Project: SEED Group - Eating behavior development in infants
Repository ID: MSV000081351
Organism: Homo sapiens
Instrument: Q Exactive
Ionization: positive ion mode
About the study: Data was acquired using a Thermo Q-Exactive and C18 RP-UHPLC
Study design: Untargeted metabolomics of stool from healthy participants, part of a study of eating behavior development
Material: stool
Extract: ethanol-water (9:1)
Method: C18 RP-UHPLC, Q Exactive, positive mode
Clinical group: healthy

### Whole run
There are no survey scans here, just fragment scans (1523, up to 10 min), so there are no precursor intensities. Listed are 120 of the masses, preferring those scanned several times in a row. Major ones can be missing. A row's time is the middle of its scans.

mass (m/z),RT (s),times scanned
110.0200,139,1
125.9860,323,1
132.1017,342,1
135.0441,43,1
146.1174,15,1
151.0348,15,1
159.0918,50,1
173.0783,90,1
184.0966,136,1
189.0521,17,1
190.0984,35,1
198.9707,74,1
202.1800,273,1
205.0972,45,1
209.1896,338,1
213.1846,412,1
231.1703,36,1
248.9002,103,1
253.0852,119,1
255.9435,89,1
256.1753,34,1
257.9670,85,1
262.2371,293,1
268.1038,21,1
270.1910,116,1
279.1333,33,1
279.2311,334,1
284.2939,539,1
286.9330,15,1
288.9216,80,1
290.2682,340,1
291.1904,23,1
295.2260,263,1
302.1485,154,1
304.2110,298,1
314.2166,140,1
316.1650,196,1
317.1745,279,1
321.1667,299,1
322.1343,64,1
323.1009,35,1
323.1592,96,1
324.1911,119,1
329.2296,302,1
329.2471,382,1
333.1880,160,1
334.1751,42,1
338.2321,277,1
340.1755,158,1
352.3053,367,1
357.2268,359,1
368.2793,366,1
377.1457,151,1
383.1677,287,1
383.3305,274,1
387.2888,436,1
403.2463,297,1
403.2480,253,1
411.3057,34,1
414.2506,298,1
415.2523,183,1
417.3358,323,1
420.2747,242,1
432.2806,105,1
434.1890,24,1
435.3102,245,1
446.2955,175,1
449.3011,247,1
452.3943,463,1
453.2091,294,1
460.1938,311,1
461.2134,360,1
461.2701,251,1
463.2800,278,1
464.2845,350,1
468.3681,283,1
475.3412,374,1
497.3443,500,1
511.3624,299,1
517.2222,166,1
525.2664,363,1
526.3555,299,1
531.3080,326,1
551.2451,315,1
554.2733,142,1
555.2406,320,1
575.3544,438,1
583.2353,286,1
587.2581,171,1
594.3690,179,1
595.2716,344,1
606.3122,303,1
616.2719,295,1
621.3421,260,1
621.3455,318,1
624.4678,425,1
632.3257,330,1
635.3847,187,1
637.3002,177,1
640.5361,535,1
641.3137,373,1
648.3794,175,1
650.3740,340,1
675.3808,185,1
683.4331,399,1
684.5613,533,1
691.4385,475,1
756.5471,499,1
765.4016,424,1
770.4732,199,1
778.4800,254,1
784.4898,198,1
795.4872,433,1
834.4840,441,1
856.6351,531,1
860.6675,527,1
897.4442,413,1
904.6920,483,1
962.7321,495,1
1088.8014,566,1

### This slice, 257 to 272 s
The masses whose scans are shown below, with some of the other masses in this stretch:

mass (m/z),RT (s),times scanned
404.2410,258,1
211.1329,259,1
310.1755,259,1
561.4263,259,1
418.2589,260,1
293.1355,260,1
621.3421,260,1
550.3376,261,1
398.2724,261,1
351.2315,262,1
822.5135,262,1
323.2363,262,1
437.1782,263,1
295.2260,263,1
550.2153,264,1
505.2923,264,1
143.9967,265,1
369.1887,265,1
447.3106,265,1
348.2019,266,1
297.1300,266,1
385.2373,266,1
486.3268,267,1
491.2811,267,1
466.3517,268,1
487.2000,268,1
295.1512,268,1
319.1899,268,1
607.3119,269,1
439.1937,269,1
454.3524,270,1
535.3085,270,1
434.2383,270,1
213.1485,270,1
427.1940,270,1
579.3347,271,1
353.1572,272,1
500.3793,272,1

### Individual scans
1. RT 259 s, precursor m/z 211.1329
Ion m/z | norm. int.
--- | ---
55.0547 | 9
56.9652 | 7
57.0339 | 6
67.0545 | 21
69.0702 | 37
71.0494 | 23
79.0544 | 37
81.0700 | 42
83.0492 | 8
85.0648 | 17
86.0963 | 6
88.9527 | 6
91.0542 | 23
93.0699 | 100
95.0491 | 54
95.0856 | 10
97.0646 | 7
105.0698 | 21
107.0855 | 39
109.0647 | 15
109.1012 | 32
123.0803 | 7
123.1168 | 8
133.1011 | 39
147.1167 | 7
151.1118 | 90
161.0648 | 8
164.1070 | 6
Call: Ion C12H19O3+, likely [M+H]+ of C12H18O3; structure open.
Peak assignments: m/z 55.0547 C4H7+; m/z 57.0339 C3H5O+; m/z 67.0545 C5H7+; m/z 69.0702 C5H9+; m/z 71.0494 C4H7O+; m/z 79.0544 C6H7+; m/z 81.0700 C6H9+; m/z 83.0492 C5H7O+; m/z 85.0648 C5H9O+; m/z 91.0542 C7H7+; m/z 93.0699 C7H9+; m/z 95.0491 C6H7O+; m/z 95.0856 C7H11+; m/z 97.0646 C6H9O+; m/z 105.0698 C8H9+; m/z 107.0855 C8H11+; m/z 109.0647 C7H9O+; m/z 109.1012 C8H13+; m/z 123.0803 C8H11O+; m/z 123.1168 C9H15+; m/z 147.1167 C11H15+; m/z 151.1118 C10H15O+

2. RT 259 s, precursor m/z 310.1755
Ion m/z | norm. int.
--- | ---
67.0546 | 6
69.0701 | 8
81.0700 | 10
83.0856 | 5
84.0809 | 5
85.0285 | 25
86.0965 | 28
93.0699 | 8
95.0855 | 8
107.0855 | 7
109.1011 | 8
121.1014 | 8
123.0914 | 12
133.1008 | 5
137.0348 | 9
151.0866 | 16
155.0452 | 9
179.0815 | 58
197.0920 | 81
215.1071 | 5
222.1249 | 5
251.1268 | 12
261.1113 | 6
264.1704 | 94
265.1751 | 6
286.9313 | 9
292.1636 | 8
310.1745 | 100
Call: Ion C15H24N3O4+, likely [M+H]+ of C15H23N3O4; structure open. Likely class: Carboxylic acids and derivatives.
Peak assignments: m/z 67.0546 C5H7+; m/z 69.0701 C5H9+; m/z 81.0700 C6H9+; m/z 83.0856 C6H11+; m/z 84.0809 C5H10N+; m/z 85.0285 C4H5O2+; m/z 86.0965 C5H12N+; m/z 93.0699 C7H9+; m/z 95.0855 C7H11+; m/z 107.0855 C8H11+; m/z 109.1011 C8H13+; m/z 121.1014 C9H13+; m/z 123.0914 C7H11N2+; m/z 137.0348 C6H5N2O2+; m/z 151.0866 C8H11N2O+; m/z 155.0452 C6H7N2O3+; m/z 179.0815 C9H11N2O2+; m/z 197.0920 C9H13N2O3+; m/z 215.1071 C14H15O2+; m/z 251.1268 C14H19O4+; m/z 264.1704 C14H22N3O2+; m/z 310.1745 precursor

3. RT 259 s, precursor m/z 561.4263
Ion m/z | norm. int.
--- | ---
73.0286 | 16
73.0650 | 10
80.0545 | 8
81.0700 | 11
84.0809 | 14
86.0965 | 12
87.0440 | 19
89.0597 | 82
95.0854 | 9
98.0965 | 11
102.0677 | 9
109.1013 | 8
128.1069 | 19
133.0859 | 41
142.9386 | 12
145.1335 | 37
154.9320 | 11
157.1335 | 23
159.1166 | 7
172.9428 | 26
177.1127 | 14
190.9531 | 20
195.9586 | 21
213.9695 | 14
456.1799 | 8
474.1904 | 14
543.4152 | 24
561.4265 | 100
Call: Ion formula probably C33H57N2O5+.
Peak assignments: m/z 73.0286 C3H5O2+; m/z 73.0650 C4H9O+; m/z 81.0700 C6H9+; m/z 84.0809 C5H10N+; m/z 86.0965 C5H12N+; m/z 87.0440 C4H7O2+; m/z 95.0854 C7H11+; m/z 98.0965 C6H12N+; m/z 109.1013 C8H13+; m/z 128.1069 C7H14NO+; m/z 145.1335 C7H17N2O+; m/z 157.1335 C8H17N2O+; m/z 159.1166 C12H15+; m/z 543.4152 C33H55N2O4+; m/z 561.4265 precursor

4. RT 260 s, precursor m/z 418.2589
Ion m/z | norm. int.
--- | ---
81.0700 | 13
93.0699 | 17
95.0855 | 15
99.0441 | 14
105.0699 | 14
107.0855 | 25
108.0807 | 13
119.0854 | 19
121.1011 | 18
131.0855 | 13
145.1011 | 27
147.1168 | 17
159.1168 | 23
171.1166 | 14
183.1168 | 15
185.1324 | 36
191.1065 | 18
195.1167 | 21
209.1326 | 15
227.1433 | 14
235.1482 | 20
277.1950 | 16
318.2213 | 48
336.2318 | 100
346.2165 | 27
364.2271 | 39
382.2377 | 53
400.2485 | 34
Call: Ion C24H36NO5+, likely [M+H]+ of C24H35NO5; structure open.
Peak assignments: m/z 81.0700 C6H9+; m/z 93.0699 C7H9+; m/z 95.0855 C7H11+; m/z 99.0441 C5H7O2+; m/z 105.0699 C8H9+; m/z 107.0855 C8H11+; m/z 108.0807 C7H10N+; m/z 119.0854 C9H11+; m/z 121.1011 C9H13+; m/z 131.0855 C10H11+; m/z 145.1011 C11H13+; m/z 147.1168 C11H15+; m/z 159.1168 C12H15+; m/z 171.1166 C13H15+; m/z 183.1168 C14H15+; m/z 185.1324 C14H17+; m/z 191.1065 C12H15O2+; m/z 195.1167 C15H15+; m/z 209.1326 C16H17+; m/z 227.1433 C16H19O+; m/z 277.1950 C21H25+; m/z 318.2213 C23H28N+; m/z 336.2318 C23H30NO+; m/z 346.2165 C24H28NO+; m/z 364.2271 C24H30NO2+; m/z 382.2377 C24H32NO3+; m/z 400.2485 C24H34NO4+

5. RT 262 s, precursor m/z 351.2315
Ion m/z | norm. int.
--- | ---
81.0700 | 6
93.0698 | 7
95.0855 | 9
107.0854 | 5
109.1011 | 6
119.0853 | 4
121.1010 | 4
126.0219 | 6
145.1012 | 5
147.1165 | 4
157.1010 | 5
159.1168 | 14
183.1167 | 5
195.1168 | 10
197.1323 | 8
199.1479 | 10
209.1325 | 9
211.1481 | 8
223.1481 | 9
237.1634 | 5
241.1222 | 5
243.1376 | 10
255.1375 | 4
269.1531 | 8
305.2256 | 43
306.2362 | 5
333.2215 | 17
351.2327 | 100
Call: Composition C24H31O2+; not identified further.
Peak assignments: m/z 81.0700 C6H9+; m/z 93.0698 C7H9+; m/z 95.0855 C7H11+; m/z 107.0854 C8H11+; m/z 109.1011 C8H13+; m/z 119.0853 C9H11+; m/z 121.1010 C9H13+; m/z 145.1012 C11H13+; m/z 147.1165 C11H15+; m/z 157.1010 C12H13+; m/z 159.1168 C12H15+; m/z 183.1167 C14H15+; m/z 195.1168 C15H15+; m/z 197.1323 C15H17+; m/z 199.1479 C15H19+; m/z 209.1325 C16H17+; m/z 211.1481 C16H19+; m/z 223.1481 C17H19+; m/z 237.1634 C18H21+; m/z 241.1222 C16H17O2+; m/z 243.1376 C16H19O2+; m/z 255.1375 C17H19O2+; m/z 269.1531 C18H21O2+; m/z 305.2256 C23H29+; m/z 333.2215 C24H29O+; m/z 351.2327 precursor

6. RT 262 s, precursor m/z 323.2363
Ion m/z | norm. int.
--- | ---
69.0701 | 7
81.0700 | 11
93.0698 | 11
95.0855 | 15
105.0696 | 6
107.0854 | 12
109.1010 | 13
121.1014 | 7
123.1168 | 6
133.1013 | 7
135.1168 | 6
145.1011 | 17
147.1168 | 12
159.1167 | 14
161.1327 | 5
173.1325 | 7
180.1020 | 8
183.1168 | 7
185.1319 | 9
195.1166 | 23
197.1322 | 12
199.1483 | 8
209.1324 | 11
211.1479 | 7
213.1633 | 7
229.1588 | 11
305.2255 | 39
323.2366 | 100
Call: Precursor ion composition C23H31O+; no structure assigned.
Peak assignments: m/z 69.0701 C5H9+; m/z 81.0700 C6H9+; m/z 93.0698 C7H9+; m/z 95.0855 C7H11+; m/z 105.0696 C8H9+; m/z 107.0854 C8H11+; m/z 109.1010 C8H13+; m/z 121.1014 C9H13+; m/z 123.1168 C9H15+; m/z 135.1168 C10H15+; m/z 145.1011 C11H13+; m/z 147.1168 C11H15+; m/z 159.1167 C12H15+; m/z 161.1327 C12H17+; m/z 173.1325 C13H17+; m/z 183.1168 C14H15+; m/z 185.1319 C14H17+; m/z 195.1166 C15H15+; m/z 197.1322 C15H17+; m/z 199.1483 C15H19+; m/z 209.1324 C16H17+; m/z 211.1479 C16H19+; m/z 213.1633 C16H21+; m/z 229.1588 C16H21O+; m/z 305.2255 C23H29+; m/z 323.2366 precursor

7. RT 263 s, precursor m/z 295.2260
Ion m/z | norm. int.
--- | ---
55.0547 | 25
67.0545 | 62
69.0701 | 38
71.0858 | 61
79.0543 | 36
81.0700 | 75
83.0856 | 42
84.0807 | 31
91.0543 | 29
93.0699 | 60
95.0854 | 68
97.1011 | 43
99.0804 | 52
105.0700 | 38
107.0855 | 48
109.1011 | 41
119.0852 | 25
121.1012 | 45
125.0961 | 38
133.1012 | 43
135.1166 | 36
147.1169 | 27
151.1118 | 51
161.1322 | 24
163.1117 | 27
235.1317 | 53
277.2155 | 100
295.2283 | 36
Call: C18H30O3, seen as [M+H]+: FA 18:3;O. Belongs to fatty acid.
Peak assignments: m/z 55.0547 C4H7+; m/z 67.0545 C5H7+; m/z 69.0701 C5H9+; m/z 71.0858 C5H11+; m/z 79.0543 C6H7+; m/z 81.0700 C6H9+; m/z 83.0856 C6H11+; m/z 91.0543 C7H7+; m/z 93.0699 C7H9+; m/z 95.0854 C7H11+; m/z 97.1011 C7H13+; m/z 99.0804 C6H11O+; m/z 105.0700 C8H9+; m/z 107.0855 C8H11+; m/z 109.1011 C8H13+; m/z 119.0852 C9H11+; m/z 121.1012 C9H13+; m/z 125.0961 C8H13O+; m/z 135.1166 C10H15+; m/z 147.1169 C11H15+; m/z 151.1118 C10H15O+; m/z 161.1322 C12H17+; m/z 163.1117 C11H15O+; m/z 277.2155 C18H29O2+; m/z 295.2283 precursor

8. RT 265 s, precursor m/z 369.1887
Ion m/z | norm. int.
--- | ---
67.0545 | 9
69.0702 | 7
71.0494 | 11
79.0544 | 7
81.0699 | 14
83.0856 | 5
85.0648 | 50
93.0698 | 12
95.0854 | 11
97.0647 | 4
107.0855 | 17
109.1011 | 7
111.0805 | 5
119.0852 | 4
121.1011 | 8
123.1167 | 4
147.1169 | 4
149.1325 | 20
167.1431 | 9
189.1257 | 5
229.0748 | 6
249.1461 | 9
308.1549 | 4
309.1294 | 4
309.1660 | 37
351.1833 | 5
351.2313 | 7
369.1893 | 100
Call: Ion C17H30NaO7+, likely [M+Na]+ of C17H30O7; structure open.
Peak assignments: m/z 67.0545 C5H7+; m/z 69.0702 C5H9+; m/z 71.0494 C4H7O+; m/z 79.0544 C6H7+; m/z 81.0699 C6H9+; m/z 83.0856 C6H11+; m/z 85.0648 C5H9O+; m/z 93.0698 C7H9+; m/z 95.0854 C7H11+; m/z 97.0647 C6H9O+; m/z 107.0855 C8H11+; m/z 109.1011 C8H13+; m/z 111.0805 C7H11O+; m/z 119.0852 C9H11+; m/z 121.1011 C9H13+; m/z 123.1167 C9H15+; m/z 147.1169 C11H15+; m/z 149.1325 C11H17+; m/z 167.1431 C11H19O+; m/z 189.1257 C11H18NaO+; m/z 249.1461 C13H22NaO3+; m/z 309.1294 C14H22NaO6+; m/z 309.1660 C15H26NaO5+; m/z 369.1893 precursor

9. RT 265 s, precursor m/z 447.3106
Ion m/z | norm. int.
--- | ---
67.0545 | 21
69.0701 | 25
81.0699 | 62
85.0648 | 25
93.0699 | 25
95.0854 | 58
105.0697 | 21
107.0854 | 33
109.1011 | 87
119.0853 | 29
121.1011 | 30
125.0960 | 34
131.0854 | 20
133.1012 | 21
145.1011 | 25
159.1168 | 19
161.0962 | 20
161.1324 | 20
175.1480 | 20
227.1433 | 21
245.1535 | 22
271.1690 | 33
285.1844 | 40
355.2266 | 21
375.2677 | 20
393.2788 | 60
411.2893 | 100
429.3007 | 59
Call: Composition C27H43O5+; not identified further. Likely class: Steroids and steroid derivatives.
Peak assignments: m/z 67.0545 C5H7+; m/z 69.0701 C5H9+; m/z 81.0699 C6H9+; m/z 85.0648 C5H9O+; m/z 93.0699 C7H9+; m/z 95.0854 C7H11+; m/z 105.0697 C8H9+; m/z 107.0854 C8H11+; m/z 109.1011 C8H13+; m/z 119.0853 C9H11+; m/z 121.1011 C9H13+; m/z 125.0960 C8H13O+; m/z 131.0854 C10H11+; m/z 145.1011 C11H13+; m/z 159.1168 C12H15+; m/z 161.0962 C11H13O+; m/z 161.1324 C12H17+; m/z 175.1480 C13H19+; m/z 227.1433 C16H19O+; m/z 245.1535 C16H21O2+; m/z 271.1690 C18H23O2+; m/z 285.1844 C19H25O2+; m/z 375.2677 C27H35O+; m/z 393.2788 C27H37O2+; m/z 411.2893 C27H39O3+; m/z 429.3007 C27H41O4+

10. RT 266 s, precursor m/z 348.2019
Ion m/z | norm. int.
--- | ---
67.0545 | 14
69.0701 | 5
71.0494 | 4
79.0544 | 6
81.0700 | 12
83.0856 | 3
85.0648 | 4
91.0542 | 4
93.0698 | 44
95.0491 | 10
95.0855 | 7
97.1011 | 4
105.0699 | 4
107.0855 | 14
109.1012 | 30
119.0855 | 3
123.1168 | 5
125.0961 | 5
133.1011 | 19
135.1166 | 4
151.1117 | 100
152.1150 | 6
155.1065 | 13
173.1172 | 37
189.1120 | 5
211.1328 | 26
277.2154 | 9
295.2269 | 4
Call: Ion C16H30NO7+, likely [M+NH4]+ of C16H26O7; structure open.
Peak assignments: m/z 67.0545 C5H7+; m/z 69.0701 C5H9+; m/z 79.0544 C6H7+; m/z 81.0700 C6H9+; m/z 91.0542 C7H7+; m/z 93.0698 C7H9+; m/z 95.0491 C6H7O+; m/z 95.0855 C7H11+; m/z 97.1011 C7H13+; m/z 107.0855 C8H11+; m/z 109.1012 C8H13+; m/z 123.1168 C9H15+; m/z 125.0961 C8H13O+; m/z 151.1117 C10H15O+; m/z 155.1065 C9H15O2+; m/z 173.1172 C9H17O3+; m/z 189.1120 C9H17O4+; m/z 211.1328 C12H19O3+

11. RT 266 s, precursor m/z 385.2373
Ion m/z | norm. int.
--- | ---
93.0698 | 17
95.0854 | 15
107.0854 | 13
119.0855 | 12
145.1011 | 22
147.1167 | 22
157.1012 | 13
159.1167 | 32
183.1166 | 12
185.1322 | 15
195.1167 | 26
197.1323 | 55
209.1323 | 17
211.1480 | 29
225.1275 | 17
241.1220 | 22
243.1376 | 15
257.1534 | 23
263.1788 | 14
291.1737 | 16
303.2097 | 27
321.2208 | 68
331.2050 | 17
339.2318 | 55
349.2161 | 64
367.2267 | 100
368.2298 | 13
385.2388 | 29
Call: Composition C24H33O4+; not identified further. Likely class: Steroids and steroid derivatives.
Peak assignments: m/z 93.0698 C7H9+; m/z 95.0854 C7H11+; m/z 107.0854 C8H11+; m/z 119.0855 C9H11+; m/z 145.1011 C11H13+; m/z 147.1167 C11H15+; m/z 157.1012 C12H13+; m/z 159.1167 C12H15+; m/z 183.1166 C14H15+; m/z 185.1322 C14H17+; m/z 195.1167 C15H15+; m/z 197.1323 C15H17+; m/z 209.1323 C16H17+; m/z 211.1480 C16H19+; m/z 225.1275 C16H17O+; m/z 241.1220 C16H17O2+; m/z 243.1376 C16H19O2+; m/z 257.1534 C17H21O2+; m/z 263.1788 C20H23+; m/z 291.1737 C21H23O+; m/z 303.2097 C23H27+; m/z 321.2208 C23H29O+; m/z 331.2050 C24H27O+; m/z 339.2318 C23H31O2+; m/z 349.2161 C24H29O2+; m/z 367.2267 C24H31O3+; m/z 385.2388 precursor
Structure candidates for C24H34O5 [M+H-H2O]+, most likely first: Dehydrocholic acid, CC(CCC(=O)O)C1CCC2C3C(=O)CC4CC(=O)CCC4(C)C3CC(=O)C12C: 0.20; 3,12,15-Trioxo-5beta-cholan-24-oic Acid, CC(CCC(=O)O)C1CC(=O)C2C3CCC4CC(=O)CCC4(C)C3CC(=O)C12C: 0.07; other: 0.73

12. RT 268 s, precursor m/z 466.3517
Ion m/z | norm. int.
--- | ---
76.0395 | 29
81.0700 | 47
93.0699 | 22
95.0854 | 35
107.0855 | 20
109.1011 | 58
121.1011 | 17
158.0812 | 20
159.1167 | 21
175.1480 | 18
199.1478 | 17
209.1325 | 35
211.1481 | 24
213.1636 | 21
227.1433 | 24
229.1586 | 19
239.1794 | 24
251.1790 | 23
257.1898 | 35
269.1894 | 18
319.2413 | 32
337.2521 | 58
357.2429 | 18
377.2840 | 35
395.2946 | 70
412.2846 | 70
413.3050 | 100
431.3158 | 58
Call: Composition C27H48NO5+; not identified further. Likely class: Steroids and steroid derivatives.
Peak assignments: m/z 81.0700 C6H9+; m/z 93.0699 C7H9+; m/z 95.0854 C7H11+; m/z 107.0855 C8H11+; m/z 109.1011 C8H13+; m/z 121.1011 C9H13+; m/z 158.0812 C7H12NO3+; m/z 159.1167 C12H15+; m/z 175.1480 C13H19+; m/z 199.1478 C15H19+; m/z 209.1325 C16H17+; m/z 211.1481 C16H19+; m/z 213.1636 C16H21+; m/z 227.1433 C16H19O+; m/z 229.1586 C16H21O+; m/z 239.1794 C18H23+; m/z 251.1790 C19H23+; m/z 319.2413 C24H31+; m/z 337.2521 C24H33O+; m/z 377.2840 C27H37O+; m/z 395.2946 C27H39O2+; m/z 413.3050 C27H41O3+; m/z 431.3158 C27H43O4+

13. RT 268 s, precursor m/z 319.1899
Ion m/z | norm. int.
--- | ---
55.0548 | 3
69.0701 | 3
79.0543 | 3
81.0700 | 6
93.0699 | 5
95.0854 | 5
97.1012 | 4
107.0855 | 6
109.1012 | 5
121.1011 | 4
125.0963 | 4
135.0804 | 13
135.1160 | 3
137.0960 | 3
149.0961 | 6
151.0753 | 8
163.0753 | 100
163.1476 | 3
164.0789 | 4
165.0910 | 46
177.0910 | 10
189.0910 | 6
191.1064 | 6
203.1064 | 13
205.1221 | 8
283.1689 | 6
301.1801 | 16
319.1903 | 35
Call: Composition C19H27O4+; not identified further.
Peak assignments: m/z 81.0700 C6H9+; m/z 93.0699 C7H9+; m/z 95.0854 C7H11+; m/z 107.0855 C8H11+; m/z 109.1012 C8H13+; m/z 121.1011 C9H13+; m/z 135.0804 C9H11O+; m/z 149.0961 C10H13O+; m/z 151.0753 C9H11O2+; m/z 163.0753 C10H11O2+; m/z 165.0910 C10H13O2+; m/z 177.0910 C11H13O2+; m/z 189.0910 C12H13O2+; m/z 191.1064 C12H15O2+; m/z 203.1064 C13H15O2+; m/z 205.1221 C13H17O2+; m/z 283.1689 C19H23O2+; m/z 301.1801 C19H25O3+; m/z 319.1903 precursor

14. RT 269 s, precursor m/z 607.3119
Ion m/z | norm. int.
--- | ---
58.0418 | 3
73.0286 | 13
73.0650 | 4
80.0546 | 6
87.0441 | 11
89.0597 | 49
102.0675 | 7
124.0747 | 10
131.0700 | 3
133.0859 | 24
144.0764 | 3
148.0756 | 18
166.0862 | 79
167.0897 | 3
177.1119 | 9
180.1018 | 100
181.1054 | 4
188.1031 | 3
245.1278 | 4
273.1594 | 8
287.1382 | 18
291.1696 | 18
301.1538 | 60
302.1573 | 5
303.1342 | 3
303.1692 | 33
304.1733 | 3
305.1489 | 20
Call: Composition C33H43N4O7+; not identified further.
Peak assignments: m/z 73.0286 C3H5O2+; m/z 87.0441 C4H7O2+; m/z 148.0756 C9H10NO+; m/z 166.0862 C9H12NO2+; m/z 180.1018 C10H14NO2+; m/z 245.1278 C14H17N2O2+; m/z 273.1594 C16H21N2O2+; m/z 287.1382 C16H19N2O3+; m/z 291.1696 C16H23N2O3+; m/z 301.1538 C17H21N2O3+; m/z 303.1692 C17H23N2O3+; m/z 305.1489 C16H21N2O4+

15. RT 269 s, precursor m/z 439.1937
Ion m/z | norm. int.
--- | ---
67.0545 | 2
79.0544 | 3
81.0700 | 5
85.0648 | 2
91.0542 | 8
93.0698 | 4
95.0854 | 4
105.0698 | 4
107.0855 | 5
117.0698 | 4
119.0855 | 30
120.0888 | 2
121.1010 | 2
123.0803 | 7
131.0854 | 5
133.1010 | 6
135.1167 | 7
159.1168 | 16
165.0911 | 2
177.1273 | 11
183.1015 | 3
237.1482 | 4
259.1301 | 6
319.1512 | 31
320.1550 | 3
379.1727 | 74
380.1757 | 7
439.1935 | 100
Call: Ion C20H32NaO9+, likely [M+Na]+ of C20H32O9; structure open. Likely class: Carboxylic acids and derivatives.
Peak assignments: m/z 81.0700 C6H9+; m/z 91.0542 C7H7+; m/z 93.0698 C7H9+; m/z 95.0854 C7H11+; m/z 105.0698 C8H9+; m/z 107.0855 C8H11+; m/z 117.0698 C9H9+; m/z 119.0855 C9H11+; m/z 123.0803 C8H11O+; m/z 131.0854 C10H11+; m/z 135.1167 C10H15+; m/z 159.1168 C12H15+; m/z 177.1273 C12H17O+; m/z 183.1015 C10H15O3+; m/z 237.1482 C14H21O3+; m/z 259.1301 C14H20NaO3+; m/z 319.1512 C16H24NaO5+; m/z 379.1727 C18H28NaO7+; m/z 439.1935 precursor

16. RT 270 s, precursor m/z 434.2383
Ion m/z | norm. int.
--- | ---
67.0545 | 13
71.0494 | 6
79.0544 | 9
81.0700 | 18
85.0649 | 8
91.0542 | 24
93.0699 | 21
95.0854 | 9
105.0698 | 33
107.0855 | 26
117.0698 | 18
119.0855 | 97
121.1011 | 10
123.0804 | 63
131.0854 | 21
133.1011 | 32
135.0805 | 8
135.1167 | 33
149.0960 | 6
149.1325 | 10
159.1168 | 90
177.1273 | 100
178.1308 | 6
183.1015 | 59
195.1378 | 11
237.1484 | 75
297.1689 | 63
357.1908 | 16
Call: Comes out with scan 15, and together they fit one molecule, C20H32O9, as [M+Na]+ there and [M+NH4]+ here. The ion is then C20H36NO9+.
Peak assignments: m/z 67.0545 C5H7+; m/z 71.0494 C4H7O+; m/z 79.0544 C6H7+; m/z 81.0700 C6H9+; m/z 85.0649 C5H9O+; m/z 91.0542 C7H7+; m/z 93.0699 C7H9+; m/z 95.0854 C7H11+; m/z 105.0698 C8H9+; m/z 107.0855 C8H11+; m/z 117.0698 C9H9+; m/z 119.0855 C9H11+; m/z 121.1011 C9H13+; m/z 123.0804 C8H11O+; m/z 131.0854 C10H11+; m/z 135.0805 C9H11O+; m/z 135.1167 C10H15+; m/z 149.0960 C10H13O+; m/z 149.1325 C11H17+; m/z 159.1168 C12H15+; m/z 177.1273 C12H17O+; m/z 183.1015 C10H15O3+; m/z 195.1378 C12H19O2+; m/z 237.1484 C14H21O3+; m/z 297.1689 C16H25O5+; m/z 357.1908 C18H29O7+

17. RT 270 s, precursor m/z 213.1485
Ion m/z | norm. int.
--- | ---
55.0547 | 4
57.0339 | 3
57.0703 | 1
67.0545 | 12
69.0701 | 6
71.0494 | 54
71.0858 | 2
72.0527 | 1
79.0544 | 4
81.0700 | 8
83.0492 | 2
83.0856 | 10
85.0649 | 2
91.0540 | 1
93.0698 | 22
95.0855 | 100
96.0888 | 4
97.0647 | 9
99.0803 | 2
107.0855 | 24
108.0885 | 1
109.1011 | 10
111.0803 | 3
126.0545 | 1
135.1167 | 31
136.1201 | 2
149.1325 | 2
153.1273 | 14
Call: Composition C12H21O3+; not identified further.
Peak assignments: m/z 67.0545 C5H7+; m/z 69.0701 C5H9+; m/z 71.0494 C4H7O+; m/z 79.0544 C6H7+; m/z 81.0700 C6H9+; m/z 83.0856 C6H11+; m/z 93.0698 C7H9+; m/z 95.0855 C7H11+; m/z 97.0647 C6H9O+; m/z 107.0855 C8H11+; m/z 109.1011 C8H13+; m/z 135.1167 C10H15+; m/z 153.1273 C10H17O+

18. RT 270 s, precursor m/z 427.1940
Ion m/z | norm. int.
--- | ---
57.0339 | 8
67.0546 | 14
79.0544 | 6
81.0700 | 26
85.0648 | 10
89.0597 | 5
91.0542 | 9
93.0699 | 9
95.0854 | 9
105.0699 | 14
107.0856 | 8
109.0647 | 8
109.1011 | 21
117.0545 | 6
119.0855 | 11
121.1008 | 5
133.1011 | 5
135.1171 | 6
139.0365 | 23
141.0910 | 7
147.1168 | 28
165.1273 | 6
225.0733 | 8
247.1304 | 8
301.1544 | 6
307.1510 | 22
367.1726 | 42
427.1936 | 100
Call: Ion C19H32NaO9+, likely [M+Na]+ of C19H32O9; structure open.
Peak assignments: m/z 57.0339 C3H5O+; m/z 67.0546 C5H7+; m/z 79.0544 C6H7+; m/z 81.0700 C6H9+; m/z 85.0648 C5H9O+; m/z 89.0597 C4H9O2+; m/z 91.0542 C7H7+; m/z 93.0699 C7H9+; m/z 95.0854 C7H11+; m/z 105.0699 C8H9+; m/z 107.0856 C8H11+; m/z 109.0647 C7H9O+; m/z 109.1011 C8H13+; m/z 117.0545 C5H9O3+; m/z 119.0855 C9H11+; m/z 121.1008 C9H13+; m/z 135.1171 C10H15+; m/z 139.0365 C5H8NaO3+; m/z 141.0910 C8H13O2+; m/z 147.1168 C11H15+; m/z 165.1273 C11H17O+; m/z 225.0733 C9H14NaO5+; m/z 247.1304 C13H20NaO3+; m/z 307.1510 C15H24NaO5+; m/z 367.1726 C17H28NaO7+; m/z 427.1936 precursor

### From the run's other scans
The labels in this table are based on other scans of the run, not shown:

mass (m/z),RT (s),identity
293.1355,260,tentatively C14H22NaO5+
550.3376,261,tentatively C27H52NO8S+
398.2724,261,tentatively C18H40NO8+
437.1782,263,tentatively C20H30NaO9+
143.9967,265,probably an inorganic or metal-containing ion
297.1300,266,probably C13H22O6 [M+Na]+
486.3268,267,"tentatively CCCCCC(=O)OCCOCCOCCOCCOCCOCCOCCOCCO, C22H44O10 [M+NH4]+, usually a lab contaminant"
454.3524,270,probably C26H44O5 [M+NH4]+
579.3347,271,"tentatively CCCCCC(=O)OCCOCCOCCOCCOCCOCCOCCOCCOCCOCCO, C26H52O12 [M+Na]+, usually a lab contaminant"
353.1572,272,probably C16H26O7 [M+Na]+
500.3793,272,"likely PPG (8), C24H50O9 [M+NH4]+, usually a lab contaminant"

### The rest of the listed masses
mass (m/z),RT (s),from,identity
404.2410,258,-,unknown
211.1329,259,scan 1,probably C12H18O3 [M+H]+
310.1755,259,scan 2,probably C15H23N3O4 [M+H]+
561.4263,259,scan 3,tentatively C33H57N2O5+
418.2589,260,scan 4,probably C24H35NO5 [M+H]+
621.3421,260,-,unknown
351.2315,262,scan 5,C24H31O2+
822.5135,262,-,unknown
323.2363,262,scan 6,C23H31O+
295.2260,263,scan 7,"putatively FA 18:3;O, C18H30O3 [M+H]+"
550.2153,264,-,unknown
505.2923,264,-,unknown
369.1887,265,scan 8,probably C17H30O7 [M+Na]+
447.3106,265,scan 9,C27H43O5+
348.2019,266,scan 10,probably C16H26O7 [M+NH4]+
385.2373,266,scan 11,C24H33O4+
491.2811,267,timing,"probably [M+Na]+ of the molecule that gives 486.3268 (tentatively CCCCCC(=O)OCCOCCOCCOCCOCCOCCOCCOCCO), usually a lab contaminant"
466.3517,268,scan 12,C27H48NO5+
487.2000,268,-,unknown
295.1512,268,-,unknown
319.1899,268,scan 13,C19H27O4+
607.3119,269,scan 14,C33H43N4O7+
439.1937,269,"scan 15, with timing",probably [M+Na]+ of the molecule that gives 434.2383 (C20H32O9)
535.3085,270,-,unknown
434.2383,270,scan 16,probably C20H32O9 [M+NH4]+
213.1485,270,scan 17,C12H21O3+
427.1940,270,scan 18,probably C19H32O9 [M+Na]+

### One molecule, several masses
- At 267 s, 2 masses probably come from one molecule, tentatively CCCCCC(=O)OCCOCCOCCOCCOCCOCCOCCOCCO (C22H44O10), usually a lab contaminant: 486.3268 [M+NH4]+ and 491.2811 [M+Na]+.
- At 270 s, 2 masses probably come from one molecule, C20H32O9: 434.2383 [M+NH4]+ and 439.1937 [M+Na]+.